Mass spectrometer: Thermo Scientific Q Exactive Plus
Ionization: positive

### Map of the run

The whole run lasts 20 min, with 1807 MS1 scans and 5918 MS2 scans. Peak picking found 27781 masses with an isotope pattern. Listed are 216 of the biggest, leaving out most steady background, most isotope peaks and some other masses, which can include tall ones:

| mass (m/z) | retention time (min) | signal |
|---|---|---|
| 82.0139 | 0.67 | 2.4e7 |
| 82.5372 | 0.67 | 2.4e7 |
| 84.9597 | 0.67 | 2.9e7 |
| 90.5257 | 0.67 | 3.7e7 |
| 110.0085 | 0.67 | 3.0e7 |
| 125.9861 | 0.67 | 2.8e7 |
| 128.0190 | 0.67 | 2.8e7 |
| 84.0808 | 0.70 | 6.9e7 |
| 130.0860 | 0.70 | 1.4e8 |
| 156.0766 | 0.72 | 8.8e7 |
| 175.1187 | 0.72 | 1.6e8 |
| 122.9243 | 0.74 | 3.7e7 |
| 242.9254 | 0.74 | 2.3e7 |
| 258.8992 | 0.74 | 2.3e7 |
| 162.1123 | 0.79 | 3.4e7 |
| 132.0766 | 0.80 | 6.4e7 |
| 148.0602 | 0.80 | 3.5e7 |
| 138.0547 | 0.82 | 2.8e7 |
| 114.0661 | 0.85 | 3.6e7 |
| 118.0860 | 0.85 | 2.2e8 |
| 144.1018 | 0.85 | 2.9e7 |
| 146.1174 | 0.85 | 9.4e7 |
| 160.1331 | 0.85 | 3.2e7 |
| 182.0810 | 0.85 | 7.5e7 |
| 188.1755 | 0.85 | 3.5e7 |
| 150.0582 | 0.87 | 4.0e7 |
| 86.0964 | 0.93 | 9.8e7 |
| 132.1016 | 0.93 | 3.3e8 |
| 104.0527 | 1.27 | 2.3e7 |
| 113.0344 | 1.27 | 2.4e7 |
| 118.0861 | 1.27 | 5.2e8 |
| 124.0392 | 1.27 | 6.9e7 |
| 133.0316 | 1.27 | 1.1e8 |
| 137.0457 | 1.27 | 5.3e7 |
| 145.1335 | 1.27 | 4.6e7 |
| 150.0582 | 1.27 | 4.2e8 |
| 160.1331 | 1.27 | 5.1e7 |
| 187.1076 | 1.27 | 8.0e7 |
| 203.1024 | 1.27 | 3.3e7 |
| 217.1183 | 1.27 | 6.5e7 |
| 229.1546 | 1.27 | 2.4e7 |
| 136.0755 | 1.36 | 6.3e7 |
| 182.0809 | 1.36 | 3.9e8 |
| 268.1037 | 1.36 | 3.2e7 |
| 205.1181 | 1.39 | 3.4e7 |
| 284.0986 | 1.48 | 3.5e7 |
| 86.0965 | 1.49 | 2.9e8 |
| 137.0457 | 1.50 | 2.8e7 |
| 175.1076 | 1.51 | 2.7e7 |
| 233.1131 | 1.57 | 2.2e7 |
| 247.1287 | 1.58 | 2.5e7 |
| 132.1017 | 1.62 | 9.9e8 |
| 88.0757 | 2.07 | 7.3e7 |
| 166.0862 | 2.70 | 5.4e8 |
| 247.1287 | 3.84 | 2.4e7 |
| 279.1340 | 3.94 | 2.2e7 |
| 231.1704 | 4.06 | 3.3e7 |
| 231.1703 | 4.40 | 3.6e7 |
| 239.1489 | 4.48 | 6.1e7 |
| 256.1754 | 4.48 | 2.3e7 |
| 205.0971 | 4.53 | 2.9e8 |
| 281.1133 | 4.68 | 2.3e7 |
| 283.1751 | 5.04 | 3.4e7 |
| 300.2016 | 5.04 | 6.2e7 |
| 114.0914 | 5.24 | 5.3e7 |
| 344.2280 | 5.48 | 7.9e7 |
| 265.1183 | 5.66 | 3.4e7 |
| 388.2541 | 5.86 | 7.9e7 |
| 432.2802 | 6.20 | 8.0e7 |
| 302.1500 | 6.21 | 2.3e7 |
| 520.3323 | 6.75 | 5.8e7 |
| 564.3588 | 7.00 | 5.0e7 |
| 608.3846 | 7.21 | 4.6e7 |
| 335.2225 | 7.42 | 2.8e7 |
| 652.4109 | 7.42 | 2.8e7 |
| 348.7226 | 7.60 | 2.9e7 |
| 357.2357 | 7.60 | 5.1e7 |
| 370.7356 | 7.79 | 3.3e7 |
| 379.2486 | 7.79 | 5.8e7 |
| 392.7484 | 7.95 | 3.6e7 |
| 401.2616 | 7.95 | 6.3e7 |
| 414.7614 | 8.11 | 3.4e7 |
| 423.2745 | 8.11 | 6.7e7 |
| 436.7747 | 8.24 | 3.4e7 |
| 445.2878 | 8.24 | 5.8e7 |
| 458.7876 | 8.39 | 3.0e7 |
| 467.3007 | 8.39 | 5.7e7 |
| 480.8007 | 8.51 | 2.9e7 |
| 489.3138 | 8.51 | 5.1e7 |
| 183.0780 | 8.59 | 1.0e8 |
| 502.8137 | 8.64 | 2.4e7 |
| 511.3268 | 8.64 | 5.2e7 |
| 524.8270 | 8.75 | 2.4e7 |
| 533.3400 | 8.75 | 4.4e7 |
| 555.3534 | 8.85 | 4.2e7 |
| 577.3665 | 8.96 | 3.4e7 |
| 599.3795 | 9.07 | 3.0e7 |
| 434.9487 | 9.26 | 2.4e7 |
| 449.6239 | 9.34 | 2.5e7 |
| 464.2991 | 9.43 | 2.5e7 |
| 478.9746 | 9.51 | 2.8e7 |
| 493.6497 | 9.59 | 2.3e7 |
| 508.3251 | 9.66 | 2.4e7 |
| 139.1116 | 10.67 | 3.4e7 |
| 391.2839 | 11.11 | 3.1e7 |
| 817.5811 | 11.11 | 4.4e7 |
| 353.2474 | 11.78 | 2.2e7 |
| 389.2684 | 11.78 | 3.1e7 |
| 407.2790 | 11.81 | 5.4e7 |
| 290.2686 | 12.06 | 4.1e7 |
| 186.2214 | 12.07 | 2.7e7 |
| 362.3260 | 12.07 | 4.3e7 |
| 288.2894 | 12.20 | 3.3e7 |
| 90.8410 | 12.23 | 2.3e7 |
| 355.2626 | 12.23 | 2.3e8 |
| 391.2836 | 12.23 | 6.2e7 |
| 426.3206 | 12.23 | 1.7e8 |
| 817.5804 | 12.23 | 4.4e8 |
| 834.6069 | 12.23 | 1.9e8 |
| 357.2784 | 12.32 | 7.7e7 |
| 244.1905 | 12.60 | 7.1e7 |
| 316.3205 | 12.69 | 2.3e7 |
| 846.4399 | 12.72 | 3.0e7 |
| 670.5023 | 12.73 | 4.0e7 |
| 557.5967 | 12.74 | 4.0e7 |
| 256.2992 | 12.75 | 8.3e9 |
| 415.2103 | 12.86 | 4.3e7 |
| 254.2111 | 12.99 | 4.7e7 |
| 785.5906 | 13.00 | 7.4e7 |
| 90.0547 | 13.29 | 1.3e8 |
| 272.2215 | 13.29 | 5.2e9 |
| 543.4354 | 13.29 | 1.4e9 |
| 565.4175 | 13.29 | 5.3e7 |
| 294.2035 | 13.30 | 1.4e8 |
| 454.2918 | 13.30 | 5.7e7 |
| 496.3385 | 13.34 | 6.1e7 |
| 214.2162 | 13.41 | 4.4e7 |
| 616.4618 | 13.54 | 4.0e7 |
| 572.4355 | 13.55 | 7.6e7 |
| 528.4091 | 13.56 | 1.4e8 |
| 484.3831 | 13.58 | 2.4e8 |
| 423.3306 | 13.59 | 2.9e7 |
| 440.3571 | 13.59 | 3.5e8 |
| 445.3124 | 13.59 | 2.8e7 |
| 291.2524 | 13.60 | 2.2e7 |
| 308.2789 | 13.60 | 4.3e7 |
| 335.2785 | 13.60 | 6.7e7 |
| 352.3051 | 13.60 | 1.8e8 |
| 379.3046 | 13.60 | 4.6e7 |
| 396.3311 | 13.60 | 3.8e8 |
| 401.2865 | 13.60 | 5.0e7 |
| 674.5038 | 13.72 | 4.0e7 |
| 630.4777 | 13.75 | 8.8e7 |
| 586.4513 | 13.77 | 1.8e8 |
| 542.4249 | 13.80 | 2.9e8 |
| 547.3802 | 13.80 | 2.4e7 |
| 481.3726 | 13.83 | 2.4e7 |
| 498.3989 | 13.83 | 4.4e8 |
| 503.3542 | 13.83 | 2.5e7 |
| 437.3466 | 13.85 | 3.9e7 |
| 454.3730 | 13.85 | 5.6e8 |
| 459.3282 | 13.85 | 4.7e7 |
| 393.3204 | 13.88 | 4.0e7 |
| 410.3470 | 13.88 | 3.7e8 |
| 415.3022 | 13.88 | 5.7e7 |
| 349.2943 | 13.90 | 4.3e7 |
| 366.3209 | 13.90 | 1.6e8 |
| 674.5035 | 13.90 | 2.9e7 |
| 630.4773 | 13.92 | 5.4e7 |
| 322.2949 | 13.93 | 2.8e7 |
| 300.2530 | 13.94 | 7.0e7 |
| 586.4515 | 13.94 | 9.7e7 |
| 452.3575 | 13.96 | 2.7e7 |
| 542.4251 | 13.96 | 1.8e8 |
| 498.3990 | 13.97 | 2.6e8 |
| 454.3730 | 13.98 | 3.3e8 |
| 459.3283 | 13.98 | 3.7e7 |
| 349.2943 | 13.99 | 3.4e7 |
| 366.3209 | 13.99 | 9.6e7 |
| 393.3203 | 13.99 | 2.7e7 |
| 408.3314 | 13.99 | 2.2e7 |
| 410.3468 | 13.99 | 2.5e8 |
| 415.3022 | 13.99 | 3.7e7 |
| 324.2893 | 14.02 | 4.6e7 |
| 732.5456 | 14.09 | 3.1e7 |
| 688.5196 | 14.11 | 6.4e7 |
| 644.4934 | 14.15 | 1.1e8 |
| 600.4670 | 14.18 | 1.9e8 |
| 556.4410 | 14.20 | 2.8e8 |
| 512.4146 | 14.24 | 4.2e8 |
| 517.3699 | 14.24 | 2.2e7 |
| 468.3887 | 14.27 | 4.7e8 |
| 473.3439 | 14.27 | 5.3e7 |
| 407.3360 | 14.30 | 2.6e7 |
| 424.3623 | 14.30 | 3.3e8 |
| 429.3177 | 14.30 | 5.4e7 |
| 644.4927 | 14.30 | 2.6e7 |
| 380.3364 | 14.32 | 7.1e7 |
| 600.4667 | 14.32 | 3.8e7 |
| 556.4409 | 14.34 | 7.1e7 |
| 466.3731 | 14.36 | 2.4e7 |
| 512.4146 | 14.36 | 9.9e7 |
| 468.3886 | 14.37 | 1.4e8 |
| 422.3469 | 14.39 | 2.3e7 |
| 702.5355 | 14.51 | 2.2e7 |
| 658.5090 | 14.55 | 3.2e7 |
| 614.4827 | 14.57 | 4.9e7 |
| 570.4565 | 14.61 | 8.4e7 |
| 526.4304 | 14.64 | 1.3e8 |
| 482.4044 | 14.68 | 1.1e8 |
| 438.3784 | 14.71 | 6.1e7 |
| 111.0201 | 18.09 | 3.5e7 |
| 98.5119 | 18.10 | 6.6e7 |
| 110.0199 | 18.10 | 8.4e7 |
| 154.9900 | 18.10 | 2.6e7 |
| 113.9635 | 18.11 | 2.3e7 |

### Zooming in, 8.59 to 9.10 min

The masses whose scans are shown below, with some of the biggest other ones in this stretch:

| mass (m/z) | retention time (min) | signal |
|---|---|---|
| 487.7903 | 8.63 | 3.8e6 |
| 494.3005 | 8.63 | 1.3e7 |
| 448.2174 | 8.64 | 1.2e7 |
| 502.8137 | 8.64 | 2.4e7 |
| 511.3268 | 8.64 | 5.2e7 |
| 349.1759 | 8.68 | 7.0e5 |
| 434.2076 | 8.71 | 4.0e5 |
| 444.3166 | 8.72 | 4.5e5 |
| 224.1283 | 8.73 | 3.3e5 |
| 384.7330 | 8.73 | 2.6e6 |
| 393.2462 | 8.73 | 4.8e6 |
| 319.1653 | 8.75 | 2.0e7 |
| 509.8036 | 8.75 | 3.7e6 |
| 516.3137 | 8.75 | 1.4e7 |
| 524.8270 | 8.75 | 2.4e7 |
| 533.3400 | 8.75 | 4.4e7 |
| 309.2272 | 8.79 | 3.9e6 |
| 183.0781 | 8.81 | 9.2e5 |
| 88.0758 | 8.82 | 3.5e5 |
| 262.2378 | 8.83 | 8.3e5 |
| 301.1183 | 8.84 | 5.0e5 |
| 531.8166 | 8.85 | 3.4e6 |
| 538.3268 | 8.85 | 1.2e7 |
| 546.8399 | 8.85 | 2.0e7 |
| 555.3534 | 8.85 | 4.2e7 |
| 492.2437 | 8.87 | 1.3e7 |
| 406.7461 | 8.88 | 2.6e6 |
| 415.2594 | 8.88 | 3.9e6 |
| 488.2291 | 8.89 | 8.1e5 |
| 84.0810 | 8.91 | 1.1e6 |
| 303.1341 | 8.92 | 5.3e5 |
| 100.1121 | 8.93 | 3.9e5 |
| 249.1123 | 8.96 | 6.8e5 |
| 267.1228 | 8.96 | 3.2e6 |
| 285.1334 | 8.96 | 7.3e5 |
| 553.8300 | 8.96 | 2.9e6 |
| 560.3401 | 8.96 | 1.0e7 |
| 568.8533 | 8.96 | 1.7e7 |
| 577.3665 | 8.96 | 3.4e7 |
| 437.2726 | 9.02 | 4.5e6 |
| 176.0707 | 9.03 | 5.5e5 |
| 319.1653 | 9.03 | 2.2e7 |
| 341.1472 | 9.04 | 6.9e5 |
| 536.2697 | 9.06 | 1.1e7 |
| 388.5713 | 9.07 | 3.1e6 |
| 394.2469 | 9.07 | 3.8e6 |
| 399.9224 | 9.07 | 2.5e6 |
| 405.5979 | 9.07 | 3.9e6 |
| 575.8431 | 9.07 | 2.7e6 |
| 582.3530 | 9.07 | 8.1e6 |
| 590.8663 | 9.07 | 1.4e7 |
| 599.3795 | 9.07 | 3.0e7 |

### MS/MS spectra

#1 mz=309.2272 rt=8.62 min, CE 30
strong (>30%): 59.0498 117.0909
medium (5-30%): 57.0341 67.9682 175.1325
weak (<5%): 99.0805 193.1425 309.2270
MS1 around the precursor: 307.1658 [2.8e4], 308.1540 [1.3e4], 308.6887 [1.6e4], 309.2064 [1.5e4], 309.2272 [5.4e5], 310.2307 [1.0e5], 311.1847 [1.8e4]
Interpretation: Ion C15H33O6+, likely [M+H]+ of C15H32O6; structure open. Estimated probability 0.98. Likely class: Organooxygen compounds.
Structure candidates for C15H32O6 [M+H]+, most likely first:
  PPG (5), CC(O)COC(C)COC(C)COC(C)COC(C)CO, p=0.28
  CC(O)COCC(C)OC(C)COCC(C)OC(C)CO, p=0.08
  CC(O)COC(C)COCC(C)OCC(C)OCC(C)O, p=0.04
  OCCCOCCCOCCCOCCCOCCCO, p=0.03
  none of these, p=0.57
Peak assignments:
  57.0341 C3H5O+
  59.0498 C3H7O+
  117.0909 C6H13O2+ (loss of C9H20O4)
  175.1325 C9H19O3+ (loss of C6H14O3)
  309.2270 precursor

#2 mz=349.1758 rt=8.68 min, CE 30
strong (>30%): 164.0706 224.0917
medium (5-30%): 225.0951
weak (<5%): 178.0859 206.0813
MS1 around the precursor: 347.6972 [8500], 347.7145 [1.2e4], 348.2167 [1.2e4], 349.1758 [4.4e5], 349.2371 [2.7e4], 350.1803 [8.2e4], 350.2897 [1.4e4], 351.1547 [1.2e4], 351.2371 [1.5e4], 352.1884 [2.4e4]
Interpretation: Ion formula probably C18H25N2O5+. Another ion of the same compound would help confirm this. Estimated probability 0.81.
Peak assignments:
  164.0706 C9H10NO2+ (loss of C9H15NO3)
  178.0859 C10H12NO2+ (loss of C8H13NO3)
  224.0917 C11H14NO4+ (loss of C7H11NO)

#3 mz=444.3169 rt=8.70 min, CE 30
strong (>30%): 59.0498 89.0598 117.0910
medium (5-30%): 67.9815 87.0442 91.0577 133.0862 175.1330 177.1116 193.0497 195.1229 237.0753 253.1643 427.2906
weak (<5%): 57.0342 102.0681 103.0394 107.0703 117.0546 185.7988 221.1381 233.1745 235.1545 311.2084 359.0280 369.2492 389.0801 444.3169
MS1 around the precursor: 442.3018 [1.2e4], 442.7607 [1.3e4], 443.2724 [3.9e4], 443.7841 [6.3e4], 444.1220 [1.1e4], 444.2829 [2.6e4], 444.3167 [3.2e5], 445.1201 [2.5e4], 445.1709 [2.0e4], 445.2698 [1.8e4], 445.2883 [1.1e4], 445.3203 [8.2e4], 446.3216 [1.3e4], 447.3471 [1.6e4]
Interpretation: Ion C20H46NO9+, likely [M+NH4]+ of C20H42O9; structure open. Estimated probability 0.98. Likely class: Organooxygen compounds.
Structure candidates for C20H42O9 [M+NH4]+, most likely first:
  CC(CO)OCC(C)OCC(C)OCC(C)OCCOCCOCCOCCO (in silico), p=0.17
  CC(O)COC(C)COC(C)COC(C)COCCOCCOCCOCCO (in silico), p=0.03
  none of these, p=0.80
Peak assignments:
  57.0342 C3H5O+
  59.0498 C3H7O+
  87.0442 C4H7O2+
  89.0598 C4H9O2+
  117.0910 C6H13O2+
  133.0862 C6H13O3+
  175.1330 C9H19O3+
  177.1116 C8H17O4+
  195.1229 C8H19O5+
  253.1643 C11H25O6+ (loss of C9H21NO3)
  427.2906 C20H43O9+ (loss of NH3)
  444.3169 precursor

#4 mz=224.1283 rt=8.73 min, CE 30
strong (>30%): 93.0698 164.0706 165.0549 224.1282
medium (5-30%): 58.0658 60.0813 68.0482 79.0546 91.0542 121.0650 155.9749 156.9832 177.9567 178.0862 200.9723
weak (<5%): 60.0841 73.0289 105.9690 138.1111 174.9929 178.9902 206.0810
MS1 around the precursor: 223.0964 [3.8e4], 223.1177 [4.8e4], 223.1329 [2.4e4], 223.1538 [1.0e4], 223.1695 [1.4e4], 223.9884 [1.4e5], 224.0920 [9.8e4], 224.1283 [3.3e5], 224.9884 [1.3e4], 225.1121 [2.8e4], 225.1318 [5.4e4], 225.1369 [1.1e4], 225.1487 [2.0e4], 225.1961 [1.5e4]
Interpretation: Composition C12H18NO3+; not identified further. Estimated probability 1.00.
Peak assignments:
  58.0658 C3H8N+ (loss of C9H10O3)
  60.0813 C3H10N+ (loss of C9H8O3)
  73.0289 C3H5O2+ (loss of C9H13NO)
  79.0546 C6H7+ (loss of C6H11NO3)
  91.0542 C7H7+ (loss of C5H11NO3)
  93.0698 C7H9+ (loss of C5H9NO3)
  121.0650 C8H9O+ (loss of C4H9NO2)
  164.0706 C9H10NO2+ (loss of C3H8O)
  165.0549 C9H9O3+ (loss of C3H9N)
  178.0862 C10H12NO2+ (loss of C2H6O)
  224.1282 precursor

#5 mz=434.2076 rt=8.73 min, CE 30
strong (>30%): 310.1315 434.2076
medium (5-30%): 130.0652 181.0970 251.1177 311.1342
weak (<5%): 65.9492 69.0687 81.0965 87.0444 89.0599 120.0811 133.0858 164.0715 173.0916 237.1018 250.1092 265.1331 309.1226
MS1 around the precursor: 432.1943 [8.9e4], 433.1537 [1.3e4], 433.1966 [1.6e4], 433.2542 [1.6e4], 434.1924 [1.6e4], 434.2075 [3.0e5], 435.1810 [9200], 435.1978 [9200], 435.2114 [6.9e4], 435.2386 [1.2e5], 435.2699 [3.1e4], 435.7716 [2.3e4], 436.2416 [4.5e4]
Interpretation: Tentative formulas, best first: C25H28N3O4+, score 0.77. The first would be C25H27N3O4 as [M+H]+. Under C25H28N3O4+: fragments: 265.1331 C17H17N2O+, 251.1177 C16H15N2O+, 181.0970 C9H13N2O2+, 130.0652 C9H8N+, 120.0811 C8H10N+, 87.0444 C4H7O2+.

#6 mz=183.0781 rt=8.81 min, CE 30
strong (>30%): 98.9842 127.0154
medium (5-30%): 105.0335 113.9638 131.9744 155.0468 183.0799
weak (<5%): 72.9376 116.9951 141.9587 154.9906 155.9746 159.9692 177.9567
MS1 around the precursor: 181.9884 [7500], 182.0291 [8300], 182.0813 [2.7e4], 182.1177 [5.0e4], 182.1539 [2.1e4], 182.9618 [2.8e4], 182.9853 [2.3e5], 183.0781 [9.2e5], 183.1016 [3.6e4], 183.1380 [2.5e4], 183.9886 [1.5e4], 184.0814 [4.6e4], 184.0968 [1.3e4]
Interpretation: Triethyl phosphate, CCOP(=O)(OCC)OCC; C6H15O4P, [M+H]+. No standard was run. Estimated probability 0.96. Likely class: Organic phosphoric acids and derivatives.
Structure candidates for C6H15O4P [M+H]+, most likely first:
  Triethyl phosphate, CCOP(=O)(OCC)OCC, p=0.96
  none of these, p=0.04
Peak assignments:
  98.9842 H4O4P+ (loss of C6H12)
  127.0154 C2H8O4P+ (loss of C4H8)
  155.0468 C4H12O4P+ (loss of C2H4)
  183.0799 precursor

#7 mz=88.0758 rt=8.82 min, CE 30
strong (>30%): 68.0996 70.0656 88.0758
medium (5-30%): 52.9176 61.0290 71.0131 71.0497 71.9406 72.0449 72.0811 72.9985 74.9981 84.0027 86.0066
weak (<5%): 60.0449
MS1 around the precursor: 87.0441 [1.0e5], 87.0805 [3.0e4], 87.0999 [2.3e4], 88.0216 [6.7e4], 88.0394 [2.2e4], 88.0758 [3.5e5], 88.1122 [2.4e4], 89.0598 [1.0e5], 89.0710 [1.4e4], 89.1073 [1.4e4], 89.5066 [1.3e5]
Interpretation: Ion C4H10NO+, likely [M+H]+ of C4H9NO; structure open.

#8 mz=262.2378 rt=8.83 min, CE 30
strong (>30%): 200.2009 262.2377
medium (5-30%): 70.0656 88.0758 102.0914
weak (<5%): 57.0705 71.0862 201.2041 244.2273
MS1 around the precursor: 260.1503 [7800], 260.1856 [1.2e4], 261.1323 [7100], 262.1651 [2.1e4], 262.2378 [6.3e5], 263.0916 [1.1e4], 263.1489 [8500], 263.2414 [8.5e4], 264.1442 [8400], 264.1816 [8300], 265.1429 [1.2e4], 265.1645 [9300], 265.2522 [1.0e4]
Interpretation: Composition C14H32NO3+; not identified further. Estimated probability 1.00. Likely class: Organonitrogen compounds.
Peak assignments:
  57.0705 C4H9+
  70.0656 C4H8N+
  88.0758 C4H10NO+ (loss of C10H22O2)
  102.0914 C5H12NO+ (loss of C9H20O2)
  200.2009 C12H26NO+ (loss of C2H6O2)
  244.2273 C14H30NO2+ (loss of H2O)
  262.2377 precursor

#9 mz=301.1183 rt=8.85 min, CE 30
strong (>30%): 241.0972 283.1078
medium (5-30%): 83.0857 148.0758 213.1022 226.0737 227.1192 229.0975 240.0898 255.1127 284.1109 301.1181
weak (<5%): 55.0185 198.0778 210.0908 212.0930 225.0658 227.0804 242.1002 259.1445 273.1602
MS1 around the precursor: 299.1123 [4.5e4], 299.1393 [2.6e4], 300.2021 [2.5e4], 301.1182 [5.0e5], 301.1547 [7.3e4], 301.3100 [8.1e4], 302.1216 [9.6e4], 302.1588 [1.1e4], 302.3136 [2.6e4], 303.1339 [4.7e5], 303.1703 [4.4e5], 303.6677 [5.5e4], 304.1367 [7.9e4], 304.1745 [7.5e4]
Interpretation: Ion C16H17N2O4+, likely [M+H]+ of C16H16N2O4; structure open. Estimated probability 0.90.
Structure candidates for C16H16N2O4 [M+H]+, most likely first:
  C=CC1=C(C)C(=CC2=NC(=O)C(CCC(=O)O)=C2C)NC1=O, p=0.16
  none of these, p=0.84
Peak assignments:
  55.0185 C3H3O+
  83.0857 C6H11+
  148.0758 C9H10NO+ (loss of C7H7NO3)
  213.1022 C13H13N2O+ (loss of C3H4O3)
  226.0737 C13H10N2O2+•
  229.0975 C13H13N2O2+ (loss of C3H4O2)
  240.0898 C14H12N2O2+•
  241.0972 C14H13N2O2+ (loss of C2H4O2)
  255.1127 C15H15N2O2+ (loss of CH2O2)
  283.1078 C16H15N2O3+ (loss of H2O)
  301.1181 precursor

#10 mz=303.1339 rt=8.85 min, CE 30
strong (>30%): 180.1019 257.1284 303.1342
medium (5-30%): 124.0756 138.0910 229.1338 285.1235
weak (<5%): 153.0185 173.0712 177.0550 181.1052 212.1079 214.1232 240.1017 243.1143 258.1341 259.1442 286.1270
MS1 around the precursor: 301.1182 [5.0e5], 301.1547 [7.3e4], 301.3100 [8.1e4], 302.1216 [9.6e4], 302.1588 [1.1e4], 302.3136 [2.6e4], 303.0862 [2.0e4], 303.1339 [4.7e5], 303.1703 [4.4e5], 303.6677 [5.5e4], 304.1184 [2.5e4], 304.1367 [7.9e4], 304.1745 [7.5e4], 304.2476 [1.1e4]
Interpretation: Ion C16H19N2O4+, likely [M+H]+ of C16H18N2O4; structure open. Estimated probability 0.93.
Structure candidates for C16H18N2O4 [M+H]+, most likely first:
  C=CC1=C(C)C(=CC2=C(C)C(CCC(=O)O)C(=O)N2)NC1=O, p=0.13
  none of these, p=0.87
Peak assignments:
  124.0756 C7H10NO+ (loss of C9H9NO3)
  138.0910 C8H12NO+ (loss of C8H7NO3)
  180.1019 C10H14NO2+ (loss of C6H5NO2)
  229.1338 C14H17N2O+ (loss of C2H2O3)
  257.1284 C15H17N2O2+ (loss of CH2O2)
  259.1442 C15H19N2O2+ (loss of CO2)
  285.1235 C16H17N2O3+ (loss of H2O)
  303.1342 precursor

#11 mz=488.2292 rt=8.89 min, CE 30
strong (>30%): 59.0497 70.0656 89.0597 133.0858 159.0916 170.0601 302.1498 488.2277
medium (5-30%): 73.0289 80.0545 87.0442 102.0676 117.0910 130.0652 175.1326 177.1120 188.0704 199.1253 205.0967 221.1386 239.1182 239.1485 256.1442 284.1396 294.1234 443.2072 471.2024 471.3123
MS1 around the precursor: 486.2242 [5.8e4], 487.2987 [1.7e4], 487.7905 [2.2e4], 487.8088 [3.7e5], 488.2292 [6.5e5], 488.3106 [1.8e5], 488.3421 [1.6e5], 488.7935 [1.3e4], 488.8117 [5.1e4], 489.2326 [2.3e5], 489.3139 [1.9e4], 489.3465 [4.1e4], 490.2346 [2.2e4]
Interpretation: Tentatively NC(Cc1c[nH]c2ccccc12)C(=O)N1CCCC1C(=O)NC(Cc1c[nH]c2ccccc12)C(=O)O or a related isomer (C27H29N5O4, [M+H]+). Estimated probability 0.57. The spectrum may be mixed.
Peak assignments:
  59.0497 C3H7O+
  70.0656 C4H8N+
  73.0289 C3H5O2+
  87.0442 C4H7O2+
  117.0910 C6H13O2+
  130.0652 C9H8N+
  159.0916 C10H11N2+
  170.0601 C11H8NO+
  175.1326 C9H19O3+
  188.0704 C11H10NO2+
  205.0967 C11H13N2O2+
  239.1182 C15H15N2O+
  256.1442 C15H18N3O+
  284.1396 C16H18N3O2+
  294.1234 C17H16N3O2+ (loss of C10H14N2O2)
  302.1498 C16H20N3O3+ (loss of C11H10N2O)
  443.2072 C26H27N4O3+ (loss of CH3NO)
  471.2024 C27H27N4O4+ (loss of NH3)
  488.2277 precursor

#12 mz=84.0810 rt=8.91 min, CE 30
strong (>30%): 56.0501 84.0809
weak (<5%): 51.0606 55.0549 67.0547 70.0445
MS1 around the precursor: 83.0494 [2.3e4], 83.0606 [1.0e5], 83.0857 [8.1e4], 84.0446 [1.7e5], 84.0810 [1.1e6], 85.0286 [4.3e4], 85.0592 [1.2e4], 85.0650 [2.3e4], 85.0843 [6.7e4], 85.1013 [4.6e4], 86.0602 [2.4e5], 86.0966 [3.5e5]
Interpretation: Composition C5H10N+; not identified further. Estimated probability 1.00.
Structure candidates, most likely first:
  Prolinol, OCC1CCCN1 as [M+H-H2O]+, p=0.21
  piperidin-3-ol, OC1CCCNC1 as [M+H-H2O]+, p=0.10
  Tetrahydropyridine, C1=CNCCC1 as [M+H]+, p=0.05
  none of these, p=0.64
Peak assignments:
  55.0549 C4H7+ (loss of CH3N)
  56.0501 C3H6N+ (loss of C2H4)
  67.0547 C5H7+ (loss of NH3)
  84.0809 precursor

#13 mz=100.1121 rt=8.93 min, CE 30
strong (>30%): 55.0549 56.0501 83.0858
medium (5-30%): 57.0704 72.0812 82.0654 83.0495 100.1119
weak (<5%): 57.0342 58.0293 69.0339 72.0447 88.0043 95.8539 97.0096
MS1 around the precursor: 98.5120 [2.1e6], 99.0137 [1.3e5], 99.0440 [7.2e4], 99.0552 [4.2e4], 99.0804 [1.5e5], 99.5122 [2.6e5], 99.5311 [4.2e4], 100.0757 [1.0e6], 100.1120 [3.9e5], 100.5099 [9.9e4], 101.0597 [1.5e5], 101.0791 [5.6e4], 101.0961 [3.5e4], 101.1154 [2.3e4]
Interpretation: Ion C6H14N+, likely [M+H]+ of C6H13N; structure open. Estimated probability 0.98.
Structure candidates for C6H13N [M+H]+, most likely first:
  Cyclohexylamine, NC1CCCCC1, p=0.44
  none of these, p=0.56
Peak assignments:
  55.0549 C4H7+ (loss of C2H7N)
  56.0501 C3H6N+ (loss of C3H8)
  57.0704 C4H9+ (loss of C2H5N)
  72.0812 C4H10N+ (loss of C2H4)
  83.0858 C6H11+ (loss of NH3)
  100.1119 precursor

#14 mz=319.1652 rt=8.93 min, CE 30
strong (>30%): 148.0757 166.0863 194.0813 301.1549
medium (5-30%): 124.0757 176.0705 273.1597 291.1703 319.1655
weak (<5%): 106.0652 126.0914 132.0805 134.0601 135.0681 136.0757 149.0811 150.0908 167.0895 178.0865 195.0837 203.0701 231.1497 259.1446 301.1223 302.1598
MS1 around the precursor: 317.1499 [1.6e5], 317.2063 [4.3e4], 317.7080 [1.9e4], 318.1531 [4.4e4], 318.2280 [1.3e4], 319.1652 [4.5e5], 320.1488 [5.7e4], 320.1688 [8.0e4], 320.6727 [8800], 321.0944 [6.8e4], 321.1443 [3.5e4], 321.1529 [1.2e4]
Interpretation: Ion C17H23N2O4+, likely [M+H]+ of C17H22N2O4; structure open. Estimated probability 0.96.
Peak assignments:
  124.0757 C7H10NO+ (loss of C10H13NO3)
  134.0601 C8H8NO+ (loss of C9H15NO3)
  148.0757 C9H10NO+ (loss of C8H13NO3)
  166.0863 C9H12NO2+ (loss of C8H11NO2)
  176.0705 C10H10NO2+ (loss of C7H13NO2)
  194.0813 C10H12NO3+ (loss of C7H11NO)
  273.1597 C16H21N2O2+ (loss of CH2O2)
  291.1703 C16H23N2O3+ (loss of CO)
  301.1549 C17H21N2O3+ (loss of H2O)
  319.1655 precursor

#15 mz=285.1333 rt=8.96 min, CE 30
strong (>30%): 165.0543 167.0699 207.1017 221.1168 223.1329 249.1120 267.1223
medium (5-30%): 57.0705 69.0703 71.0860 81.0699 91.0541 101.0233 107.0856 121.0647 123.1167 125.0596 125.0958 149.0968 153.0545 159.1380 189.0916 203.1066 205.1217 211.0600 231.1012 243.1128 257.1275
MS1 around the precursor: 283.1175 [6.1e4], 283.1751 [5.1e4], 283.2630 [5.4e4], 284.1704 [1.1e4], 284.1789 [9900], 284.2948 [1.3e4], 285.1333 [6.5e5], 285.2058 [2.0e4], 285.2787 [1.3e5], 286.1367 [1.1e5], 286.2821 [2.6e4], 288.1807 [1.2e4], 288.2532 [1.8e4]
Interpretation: Ion C14H21O6+, likely [M+H]+ of C14H20O6; structure open. Estimated probability 0.96.
Structure candidates for C14H20O6 [M+H]+, most likely first:
  Cc1c(CCCC(C)O)oc(CCC(=O)O)c1C(=O)O, p=0.11
  Rhytismatone A, CCCCCCCC(O)=C1C(=O)CC(C(=O)O)OC1=O, p=0.03
  CCCCC(O)c1oc(CCC(=O)O)c(C(=O)O)c1C (in silico), p=0.03
  none of these, p=0.83
Peak assignments:
  57.0705 C4H9+
  69.0703 C5H9+
  71.0860 C5H11+
  81.0699 C6H9+
  91.0541 C7H7+ (loss of C7H14O6)
  101.0233 C4H5O3+ (loss of C10H16O3)
  107.0856 C8H11+ (loss of C6H10O6)
  121.0647 C8H9O+ (loss of C6H12O5)
  123.1167 C9H15+ (loss of C5H6O6)
  125.0596 C7H9O2+ (loss of C7H12O4)
  125.0958 C8H13O+ (loss of C6H8O5)
  149.0968 C10H13O+ (loss of C4H8O5)
  153.0545 C8H9O3+ (loss of C6H12O3)
  165.0543 C9H9O3+ (loss of C5H12O3)
  167.0699 C9H11O3+ (loss of C5H10O3)
  189.0916 C12H13O2+
  203.1066 C13H15O2+
  205.1217 C13H17O2+ (loss of CH4O4)
  207.1017 C12H15O3+ (loss of C2H6O3)
  211.0600 C10H11O5+ (loss of C4H10O)
  221.1168 C13H17O3+ (loss of CH2O2 + H2O)
  223.1329 C13H19O3+ (loss of CH2O3)
  231.1012 C14H15O3+ (loss of 3 H2O)
  249.1120 C14H17O4+ (loss of 2 H2O)
  267.1223 C14H19O5+ (loss of H2O)

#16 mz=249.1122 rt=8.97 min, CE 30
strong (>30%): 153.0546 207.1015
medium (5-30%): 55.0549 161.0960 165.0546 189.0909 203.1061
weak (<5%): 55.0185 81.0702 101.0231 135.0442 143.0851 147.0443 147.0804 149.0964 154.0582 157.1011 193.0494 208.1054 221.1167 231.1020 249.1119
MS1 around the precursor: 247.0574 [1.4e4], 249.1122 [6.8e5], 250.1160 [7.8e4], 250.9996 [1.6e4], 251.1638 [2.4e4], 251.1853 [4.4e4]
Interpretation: Comes out with scan 15, and the two masses fit one molecule, C14H20O6, as [M+H]+ there and [M+H-2H2O]+ here. So this ion is probably C14H17O4+.
Peak assignments:
  55.0549 C4H7+ (loss of C10H10O4)
  153.0546 C8H9O3+ (loss of C6H8O)
  161.0960 C11H13O+ (loss of C3H4O3)
  165.0546 C9H9O3+ (loss of C5H8O)
  189.0909 C12H13O2+ (loss of C2H4O2)
  193.0494 C10H9O4+ (loss of C4H8)
  203.1061 C13H15O2+ (loss of CH2O2)
  207.1015 C12H15O3+ (loss of C2H2O)
  249.1119 precursor

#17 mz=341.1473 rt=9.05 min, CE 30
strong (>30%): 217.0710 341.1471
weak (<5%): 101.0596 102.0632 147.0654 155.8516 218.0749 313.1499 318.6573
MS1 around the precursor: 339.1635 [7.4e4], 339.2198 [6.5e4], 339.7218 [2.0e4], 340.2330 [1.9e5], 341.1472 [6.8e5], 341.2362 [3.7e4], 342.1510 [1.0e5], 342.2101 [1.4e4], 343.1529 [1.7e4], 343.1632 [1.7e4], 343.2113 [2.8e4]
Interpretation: Elutes with scan 14, and together they fit one molecule, C17H22N2O4, as [M+H]+ there and [M+Na]+ here. So this ion is probably C17H22N2NaO4+.
Peak assignments:
  101.0596 C5H9O2+
  147.0654 C6H11O4+ (loss of C11H11N2Na)
  217.0710 C10H12NNaO3+•
  341.1471 precursor

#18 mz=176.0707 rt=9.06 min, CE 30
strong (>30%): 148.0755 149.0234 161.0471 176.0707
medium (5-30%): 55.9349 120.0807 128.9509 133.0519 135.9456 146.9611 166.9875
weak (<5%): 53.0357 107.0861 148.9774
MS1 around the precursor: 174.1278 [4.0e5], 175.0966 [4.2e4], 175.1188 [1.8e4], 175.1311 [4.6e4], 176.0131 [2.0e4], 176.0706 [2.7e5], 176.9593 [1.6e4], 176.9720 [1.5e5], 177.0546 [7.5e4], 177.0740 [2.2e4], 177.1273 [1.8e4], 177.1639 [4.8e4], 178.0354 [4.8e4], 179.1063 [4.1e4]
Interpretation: Ion formula probably C10H10NO2+.

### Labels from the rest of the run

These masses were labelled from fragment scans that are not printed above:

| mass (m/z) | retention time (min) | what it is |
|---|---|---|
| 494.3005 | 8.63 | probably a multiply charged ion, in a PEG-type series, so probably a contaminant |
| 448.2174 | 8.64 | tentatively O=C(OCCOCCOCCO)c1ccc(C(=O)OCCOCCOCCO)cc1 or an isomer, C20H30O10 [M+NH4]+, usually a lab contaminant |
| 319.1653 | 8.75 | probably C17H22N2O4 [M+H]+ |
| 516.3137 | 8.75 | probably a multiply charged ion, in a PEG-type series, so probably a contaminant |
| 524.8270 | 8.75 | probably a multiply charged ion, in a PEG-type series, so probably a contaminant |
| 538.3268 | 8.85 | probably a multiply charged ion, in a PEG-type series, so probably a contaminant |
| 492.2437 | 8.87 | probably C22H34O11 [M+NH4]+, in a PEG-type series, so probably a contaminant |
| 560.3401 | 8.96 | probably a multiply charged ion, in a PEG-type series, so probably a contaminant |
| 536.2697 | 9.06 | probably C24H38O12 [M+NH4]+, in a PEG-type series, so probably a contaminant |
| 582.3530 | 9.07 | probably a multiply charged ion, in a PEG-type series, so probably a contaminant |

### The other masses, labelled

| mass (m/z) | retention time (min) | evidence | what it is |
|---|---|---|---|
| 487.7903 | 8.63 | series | probably an ethoxylated polymer, in a series 44.026 Da apart in neutral mass |
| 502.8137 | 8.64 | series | probably an ethoxylated polymer, in a series 44.026 Da apart in neutral mass |
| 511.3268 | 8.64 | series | probably an ethoxylated polymer, in a series 44.026 Da apart in neutral mass |
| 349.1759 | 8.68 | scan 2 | tentatively C18H25N2O5+ |
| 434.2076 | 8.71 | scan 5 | unknown |
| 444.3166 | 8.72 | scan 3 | probably C20H42O9 [M+NH4]+ |
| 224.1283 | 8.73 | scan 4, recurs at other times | C12H18NO3+ (perhaps background, or a peak's tail) |
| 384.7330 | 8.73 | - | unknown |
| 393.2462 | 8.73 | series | probably an ethoxylated polymer, in a series 44.026 Da apart in neutral mass |
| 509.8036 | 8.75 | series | probably an ethoxylated polymer, in a series 44.026 Da apart in neutral mass |
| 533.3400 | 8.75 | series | probably an ethoxylated polymer, in a series 44.026 Da apart in neutral mass |
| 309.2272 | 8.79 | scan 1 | probably C15H32O6 [M+H]+ |
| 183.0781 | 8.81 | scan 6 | Triethyl phosphate, C6H15O4P [M+H]+, usually a lab contaminant |
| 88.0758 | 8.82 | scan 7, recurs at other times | probably C4H9NO [M+H]+ (perhaps background, or a peak's tail) |
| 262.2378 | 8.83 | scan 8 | C14H32NO3+ |
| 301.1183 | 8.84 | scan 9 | probably C16H16N2O4 [M+H]+ |
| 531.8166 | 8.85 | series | probably an ethoxylated polymer, in a series 44.026 Da apart in neutral mass |
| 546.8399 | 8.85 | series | probably an ethoxylated polymer, in a series 44.026 Da apart in neutral mass |
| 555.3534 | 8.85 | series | probably an ethoxylated polymer, in a series 44.026 Da apart in neutral mass |
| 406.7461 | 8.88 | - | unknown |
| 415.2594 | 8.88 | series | probably an ethoxylated polymer, in a series 44.026 Da apart in neutral mass |
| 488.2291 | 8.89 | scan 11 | tentatively NC(Cc1c[nH]c2ccccc12)C(=O)N1CCCC1C(=O)NC(Cc1c[nH]c2ccccc12)C(=O)O or an isomer, C27H29N5O4 [M+H]+ (the spectrum may be mixed) |
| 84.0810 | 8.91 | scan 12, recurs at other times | C5H10N+ (perhaps background, or a peak's tail) |
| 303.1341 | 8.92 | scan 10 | probably C16H18N2O4 [M+H]+ |
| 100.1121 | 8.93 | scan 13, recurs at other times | probably C6H13N [M+H]+ (perhaps background, or a peak's tail) |
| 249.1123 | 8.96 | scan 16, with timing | probably [M+H-2H2O]+ of the molecule that gives 285.1334 (C14H20O6) |
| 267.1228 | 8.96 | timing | probably [M+H-H2O]+ of the molecule that gives 285.1334 (C14H20O6) |
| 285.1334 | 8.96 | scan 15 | probably C14H20O6 [M+H]+ |
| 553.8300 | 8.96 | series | probably an ethoxylated polymer, in a series 44.026 Da apart in neutral mass |
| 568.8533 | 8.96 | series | probably an ethoxylated polymer, in a series 44.026 Da apart in neutral mass |
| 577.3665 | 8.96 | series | probably an ethoxylated polymer, in a series 44.026 Da apart in neutral mass |
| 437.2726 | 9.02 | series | probably an ethoxylated polymer, in a series 44.026 Da apart in neutral mass |
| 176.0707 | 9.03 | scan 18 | tentatively C10H10NO2+ |
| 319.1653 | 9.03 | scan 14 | probably C17H22N2O4 [M+H]+ |
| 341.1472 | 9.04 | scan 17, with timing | probably [M+Na]+ of the molecule that gives 319.1653 (C17H22N2O4) |
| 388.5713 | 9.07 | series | probably an ethoxylated polymer, in a series 44.026 Da apart in neutral mass |
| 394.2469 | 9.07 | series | probably an ethoxylated polymer, in a series 44.026 Da apart in neutral mass |
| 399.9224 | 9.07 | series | probably an ethoxylated polymer, in a series 44.026 Da apart in neutral mass |
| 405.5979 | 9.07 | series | probably an ethoxylated polymer, in a series 44.026 Da apart in neutral mass |
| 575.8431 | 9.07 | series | probably an ethoxylated polymer, in a series 44.026 Da apart in neutral mass |
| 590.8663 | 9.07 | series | probably an ethoxylated polymer, in a series 44.026 Da apart in neutral mass |
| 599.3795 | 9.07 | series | probably an ethoxylated polymer, in a series 44.026 Da apart in neutral mass |

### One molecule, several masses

- At 8.96 min, 3 masses probably come from one molecule, C14H20O6: 285.1334 [M+H]+, 267.1228 [M+H-H2O]+ and 249.1123 [M+H-2H2O]+.
- At 9.03 min, 2 masses probably come from one molecule, C17H22N2O4: 319.1653 [M+H]+ and 341.1472 [M+Na]+.